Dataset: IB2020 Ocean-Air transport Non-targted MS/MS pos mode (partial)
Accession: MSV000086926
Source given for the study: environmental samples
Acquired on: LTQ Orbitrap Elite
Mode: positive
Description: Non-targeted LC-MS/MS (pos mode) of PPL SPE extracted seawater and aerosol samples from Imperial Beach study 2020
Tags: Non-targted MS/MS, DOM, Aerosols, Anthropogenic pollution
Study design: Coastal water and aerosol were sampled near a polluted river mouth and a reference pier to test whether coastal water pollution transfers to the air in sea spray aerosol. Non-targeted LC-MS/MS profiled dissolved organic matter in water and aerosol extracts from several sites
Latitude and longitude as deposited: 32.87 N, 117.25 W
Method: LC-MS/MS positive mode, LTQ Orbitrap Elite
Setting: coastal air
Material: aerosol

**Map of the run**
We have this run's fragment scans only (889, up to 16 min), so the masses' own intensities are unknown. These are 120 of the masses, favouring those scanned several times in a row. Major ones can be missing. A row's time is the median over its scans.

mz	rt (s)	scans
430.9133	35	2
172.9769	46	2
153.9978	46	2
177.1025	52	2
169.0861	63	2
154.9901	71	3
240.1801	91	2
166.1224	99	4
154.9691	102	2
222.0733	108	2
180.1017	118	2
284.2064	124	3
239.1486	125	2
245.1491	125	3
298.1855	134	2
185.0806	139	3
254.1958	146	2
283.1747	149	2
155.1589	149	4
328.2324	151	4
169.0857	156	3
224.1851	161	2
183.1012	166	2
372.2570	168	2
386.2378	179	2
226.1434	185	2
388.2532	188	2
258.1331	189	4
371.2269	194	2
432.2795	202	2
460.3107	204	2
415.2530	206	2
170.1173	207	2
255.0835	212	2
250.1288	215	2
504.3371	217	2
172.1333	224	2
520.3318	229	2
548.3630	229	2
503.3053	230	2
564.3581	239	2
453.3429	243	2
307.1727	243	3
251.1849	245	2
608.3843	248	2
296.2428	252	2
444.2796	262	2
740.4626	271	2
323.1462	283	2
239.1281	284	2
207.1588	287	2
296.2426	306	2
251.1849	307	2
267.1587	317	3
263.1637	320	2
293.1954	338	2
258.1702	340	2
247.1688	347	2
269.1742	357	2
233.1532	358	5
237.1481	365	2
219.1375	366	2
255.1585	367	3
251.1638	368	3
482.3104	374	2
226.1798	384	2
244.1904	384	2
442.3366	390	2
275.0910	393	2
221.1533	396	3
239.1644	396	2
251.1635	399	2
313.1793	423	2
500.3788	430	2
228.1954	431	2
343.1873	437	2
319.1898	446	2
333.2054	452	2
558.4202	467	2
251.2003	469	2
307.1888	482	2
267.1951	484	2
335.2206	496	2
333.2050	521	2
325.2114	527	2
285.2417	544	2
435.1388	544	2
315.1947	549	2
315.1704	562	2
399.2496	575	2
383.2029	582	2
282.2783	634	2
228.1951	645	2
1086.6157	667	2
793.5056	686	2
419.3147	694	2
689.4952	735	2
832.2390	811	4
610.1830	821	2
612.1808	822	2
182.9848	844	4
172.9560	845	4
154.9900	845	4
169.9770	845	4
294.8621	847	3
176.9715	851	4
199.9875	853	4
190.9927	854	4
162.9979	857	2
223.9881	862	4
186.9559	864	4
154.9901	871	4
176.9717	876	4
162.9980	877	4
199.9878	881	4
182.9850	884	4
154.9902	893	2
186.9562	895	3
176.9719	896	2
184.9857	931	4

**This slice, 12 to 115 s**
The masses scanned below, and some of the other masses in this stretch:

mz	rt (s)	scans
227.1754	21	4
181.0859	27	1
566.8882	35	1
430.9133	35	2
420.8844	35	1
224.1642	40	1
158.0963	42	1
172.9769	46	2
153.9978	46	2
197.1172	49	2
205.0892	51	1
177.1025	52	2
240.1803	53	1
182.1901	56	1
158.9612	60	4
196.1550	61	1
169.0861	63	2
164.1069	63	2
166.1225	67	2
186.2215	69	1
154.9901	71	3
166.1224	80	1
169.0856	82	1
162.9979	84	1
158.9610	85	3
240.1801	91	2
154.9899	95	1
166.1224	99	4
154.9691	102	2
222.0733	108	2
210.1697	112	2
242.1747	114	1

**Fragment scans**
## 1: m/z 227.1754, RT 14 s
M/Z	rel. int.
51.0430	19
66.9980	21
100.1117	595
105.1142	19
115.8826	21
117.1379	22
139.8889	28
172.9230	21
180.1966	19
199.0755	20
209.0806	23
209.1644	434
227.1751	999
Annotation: Likely formula C12H22N2O2 ([M+H]+, ion C12H23N2O2+).
Peaks:
m/z 100.1117 C6H14N+
m/z 209.1644 C12H21N2O+
m/z 227.1751 C12H23N2O2+ (precursor)
Chance of each structure for C12H22N2O2 [M+H]+:
1,8-diazacyclotetradecane-2,7-dione, O=C1CCCCC(=O)NCCCCCCN1, p=0.37
not listed, p=0.63

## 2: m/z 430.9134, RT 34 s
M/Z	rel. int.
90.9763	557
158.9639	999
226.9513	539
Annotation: Reads as salt cluster ion.

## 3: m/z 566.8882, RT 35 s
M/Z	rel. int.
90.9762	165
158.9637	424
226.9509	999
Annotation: Reads as salt cluster ion.

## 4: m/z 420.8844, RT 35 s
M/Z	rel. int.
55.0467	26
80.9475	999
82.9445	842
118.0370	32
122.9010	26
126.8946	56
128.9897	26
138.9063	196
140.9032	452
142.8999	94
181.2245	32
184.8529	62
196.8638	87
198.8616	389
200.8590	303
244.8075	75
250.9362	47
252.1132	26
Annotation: Reads as inorganic or metal-containing ion.

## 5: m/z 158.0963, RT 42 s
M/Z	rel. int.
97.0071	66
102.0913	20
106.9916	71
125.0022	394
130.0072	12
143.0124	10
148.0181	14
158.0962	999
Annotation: Best ion formula, uncertain: C11H12N+. Another ion of the same compound would help confirm this.

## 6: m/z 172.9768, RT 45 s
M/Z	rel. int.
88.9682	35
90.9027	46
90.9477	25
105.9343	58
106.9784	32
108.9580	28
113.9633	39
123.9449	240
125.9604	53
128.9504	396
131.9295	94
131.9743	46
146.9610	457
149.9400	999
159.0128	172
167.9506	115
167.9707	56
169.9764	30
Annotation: Reads as inorganic or metal-containing ion.

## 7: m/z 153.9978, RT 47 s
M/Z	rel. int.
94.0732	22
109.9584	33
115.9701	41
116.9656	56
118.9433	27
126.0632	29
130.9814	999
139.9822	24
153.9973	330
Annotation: Reads as inorganic or metal-containing ion.

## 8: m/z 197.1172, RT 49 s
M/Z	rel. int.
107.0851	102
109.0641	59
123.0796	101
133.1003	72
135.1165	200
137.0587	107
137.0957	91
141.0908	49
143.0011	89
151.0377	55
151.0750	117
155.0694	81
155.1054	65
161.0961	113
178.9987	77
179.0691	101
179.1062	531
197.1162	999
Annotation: Likely Loliolide, CC1(C)CC(O)CC2(C)OC(=O)C=C12 or a close isomer (C11H16O3, [M+H]+).
Peaks:
m/z 107.0851 C8H11+
m/z 109.0641 C7H9O+
m/z 123.0796 C8H11O+
m/z 133.1003 C10H13+
m/z 135.1165 C10H15+
m/z 137.0587 C8H9O2+
m/z 137.0957 C9H13O+
m/z 141.0908 C8H13O2+
m/z 151.0750 C9H11O2+
m/z 155.0694 C8H11O3+
m/z 155.1054 C9H15O2+
m/z 161.0961 C11H13O+
m/z 179.1062 C11H15O2+
m/z 197.1162 C11H17O3+ (precursor)
Chance of each structure for C11H16O3 [M+H]+:
Loliolide, CC1(C)CC(O)CC2(C)OC(=O)C=C12, p=0.42
not listed, p=0.58

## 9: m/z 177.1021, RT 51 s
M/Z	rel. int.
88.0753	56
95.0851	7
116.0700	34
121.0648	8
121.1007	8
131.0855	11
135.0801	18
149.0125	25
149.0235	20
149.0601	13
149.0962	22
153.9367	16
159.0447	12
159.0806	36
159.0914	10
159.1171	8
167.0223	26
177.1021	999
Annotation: Best ion formula, uncertain: C10H13N2O+.

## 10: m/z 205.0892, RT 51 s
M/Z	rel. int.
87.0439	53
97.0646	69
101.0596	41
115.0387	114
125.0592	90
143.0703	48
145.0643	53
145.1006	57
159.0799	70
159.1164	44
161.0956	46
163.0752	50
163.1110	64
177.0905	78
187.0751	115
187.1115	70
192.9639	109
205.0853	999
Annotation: Small ions: 143.0703 C7H11O3+, 115.0387 C5H7O3+, 101.0596 C5H9O2+, 97.0646 C6H9O+, 87.0439 C4H7O2+. No formula scored well. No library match.

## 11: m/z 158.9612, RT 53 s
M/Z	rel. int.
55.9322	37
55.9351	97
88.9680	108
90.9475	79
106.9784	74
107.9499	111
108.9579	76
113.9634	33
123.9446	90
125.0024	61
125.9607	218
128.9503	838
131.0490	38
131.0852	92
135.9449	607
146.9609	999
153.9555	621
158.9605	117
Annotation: Reads as inorganic or metal-containing ion.

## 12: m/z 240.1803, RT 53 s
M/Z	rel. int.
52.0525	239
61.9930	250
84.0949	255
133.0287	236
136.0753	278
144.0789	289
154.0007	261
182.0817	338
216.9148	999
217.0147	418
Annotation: Best ion formula, uncertain: C10H26NO5+. A better scan would help confirm this.

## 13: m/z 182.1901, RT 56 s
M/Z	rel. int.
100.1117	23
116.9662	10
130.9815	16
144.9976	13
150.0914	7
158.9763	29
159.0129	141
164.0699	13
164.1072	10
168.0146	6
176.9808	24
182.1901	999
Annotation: Best ion formula, uncertain: C12H24N+.

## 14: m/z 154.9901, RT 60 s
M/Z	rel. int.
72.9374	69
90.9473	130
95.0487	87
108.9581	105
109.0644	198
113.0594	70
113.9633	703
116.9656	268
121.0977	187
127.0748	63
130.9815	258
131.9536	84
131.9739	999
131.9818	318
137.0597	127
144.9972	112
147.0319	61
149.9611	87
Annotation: Reads as inorganic or metal-containing ion.

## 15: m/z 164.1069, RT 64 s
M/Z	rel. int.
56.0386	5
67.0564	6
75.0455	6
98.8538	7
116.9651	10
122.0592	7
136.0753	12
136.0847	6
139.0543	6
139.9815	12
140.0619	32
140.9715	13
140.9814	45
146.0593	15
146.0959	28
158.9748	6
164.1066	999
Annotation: Likely formula C10H13NO ([M+H]+, ion C10H14NO+).

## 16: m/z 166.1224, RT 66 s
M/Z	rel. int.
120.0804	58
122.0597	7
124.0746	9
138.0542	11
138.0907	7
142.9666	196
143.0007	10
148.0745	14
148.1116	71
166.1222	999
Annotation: Ion formula C10H16NO+; adduct and structure open.

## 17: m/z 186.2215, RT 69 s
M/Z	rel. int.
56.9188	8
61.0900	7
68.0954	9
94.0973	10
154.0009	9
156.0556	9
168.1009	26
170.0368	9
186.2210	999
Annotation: Best ion formula, uncertain: C12H28N+.

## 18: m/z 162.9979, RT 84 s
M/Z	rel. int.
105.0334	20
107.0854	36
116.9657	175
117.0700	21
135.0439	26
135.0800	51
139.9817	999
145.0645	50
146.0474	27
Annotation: Reads as inorganic or metal-containing ion.

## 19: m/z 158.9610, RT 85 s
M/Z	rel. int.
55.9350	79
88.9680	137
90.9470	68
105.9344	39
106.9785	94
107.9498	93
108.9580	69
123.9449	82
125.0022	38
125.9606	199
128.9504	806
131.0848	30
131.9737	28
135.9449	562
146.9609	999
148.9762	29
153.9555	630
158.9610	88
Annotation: Reads as inorganic or metal-containing ion.

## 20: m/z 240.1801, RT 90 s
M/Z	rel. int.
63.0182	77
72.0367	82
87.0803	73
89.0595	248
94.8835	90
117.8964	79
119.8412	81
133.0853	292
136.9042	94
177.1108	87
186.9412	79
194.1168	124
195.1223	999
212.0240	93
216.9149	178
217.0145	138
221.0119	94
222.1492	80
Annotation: Likely formula C10H22O5 ([M+NH4]+, ion C10H26NO5+). Class: Organooxygen compounds. A better scan would help confirm this.
Peaks:
m/z 87.0803 C5H11O+
m/z 89.0595 C4H9O2+
m/z 177.1108 C8H17O4+
m/z 195.1223 C8H19O5+
Chance of each structure for C10H22O5 [M+NH4]+:
3,6,9,12-Tetraoxatetradecan-1-ol, CCOCCOCCOCCOCCO, p=0.39
not listed, p=0.61

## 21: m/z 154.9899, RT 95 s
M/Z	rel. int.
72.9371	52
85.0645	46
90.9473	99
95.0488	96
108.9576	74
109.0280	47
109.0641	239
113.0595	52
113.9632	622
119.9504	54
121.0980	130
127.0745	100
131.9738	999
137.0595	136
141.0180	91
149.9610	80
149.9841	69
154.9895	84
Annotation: Reads as inorganic or metal-containing ion.

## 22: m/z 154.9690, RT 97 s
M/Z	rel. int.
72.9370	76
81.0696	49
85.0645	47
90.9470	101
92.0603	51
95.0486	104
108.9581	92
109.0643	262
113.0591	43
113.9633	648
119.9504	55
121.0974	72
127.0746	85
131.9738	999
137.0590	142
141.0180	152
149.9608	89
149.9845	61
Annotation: Reads as inorganic or metal-containing ion.

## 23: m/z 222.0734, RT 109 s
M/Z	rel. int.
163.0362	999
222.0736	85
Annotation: Best ion formula, uncertain: C9H13NNaO4+.
Peaks:
m/z 163.0362 C7H8NaO3+
m/z 222.0736 C9H13NNaO4+ (precursor)

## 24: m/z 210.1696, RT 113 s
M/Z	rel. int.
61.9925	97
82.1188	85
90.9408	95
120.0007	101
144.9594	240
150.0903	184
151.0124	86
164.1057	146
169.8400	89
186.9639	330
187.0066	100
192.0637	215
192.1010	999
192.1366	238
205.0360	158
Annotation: Best ion formula, uncertain: C9H24NO4+. Another ion of the same compound would help confirm this.

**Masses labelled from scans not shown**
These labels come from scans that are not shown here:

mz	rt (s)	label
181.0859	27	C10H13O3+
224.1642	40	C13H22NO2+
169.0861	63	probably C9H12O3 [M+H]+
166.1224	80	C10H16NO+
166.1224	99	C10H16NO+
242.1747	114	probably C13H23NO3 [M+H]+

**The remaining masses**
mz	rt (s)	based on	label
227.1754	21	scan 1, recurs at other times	probably C12H22N2O2 [M+H]+ (perhaps background, or a peak's tail)
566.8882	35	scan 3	probably a salt cluster ion
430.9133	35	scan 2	probably a salt cluster ion
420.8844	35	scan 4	probably an inorganic or metal-containing ion
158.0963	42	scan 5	tentatively C11H12N+
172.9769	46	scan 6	probably an inorganic or metal-containing ion
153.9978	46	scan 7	probably an inorganic or metal-containing ion
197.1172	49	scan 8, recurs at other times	likely Loliolide or an isomer, C11H16O3 [M+H]+ (perhaps background, or a peak's tail)
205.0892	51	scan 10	unknown
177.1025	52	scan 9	tentatively C10H13N2O+
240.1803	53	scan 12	tentatively C10H26NO5+
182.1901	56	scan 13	tentatively C12H24N+
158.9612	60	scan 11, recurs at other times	probably an inorganic or metal-containing ion (perhaps background, or a peak's tail)
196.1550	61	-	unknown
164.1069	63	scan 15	probably C10H13NO [M+H]+
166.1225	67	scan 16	probably C10H16NO+
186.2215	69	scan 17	tentatively C12H28N+
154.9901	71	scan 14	probably an inorganic or metal-containing ion
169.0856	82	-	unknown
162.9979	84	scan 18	probably an inorganic or metal-containing ion
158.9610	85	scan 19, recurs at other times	probably an inorganic or metal-containing ion (perhaps background, or a peak's tail)
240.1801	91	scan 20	probably C10H22O5 [M+NH4]+
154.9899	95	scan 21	probably an inorganic or metal-containing ion
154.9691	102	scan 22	probably an inorganic or metal-containing ion
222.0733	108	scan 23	tentatively C9H13NNaO4+
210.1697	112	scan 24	tentatively C9H24NO4+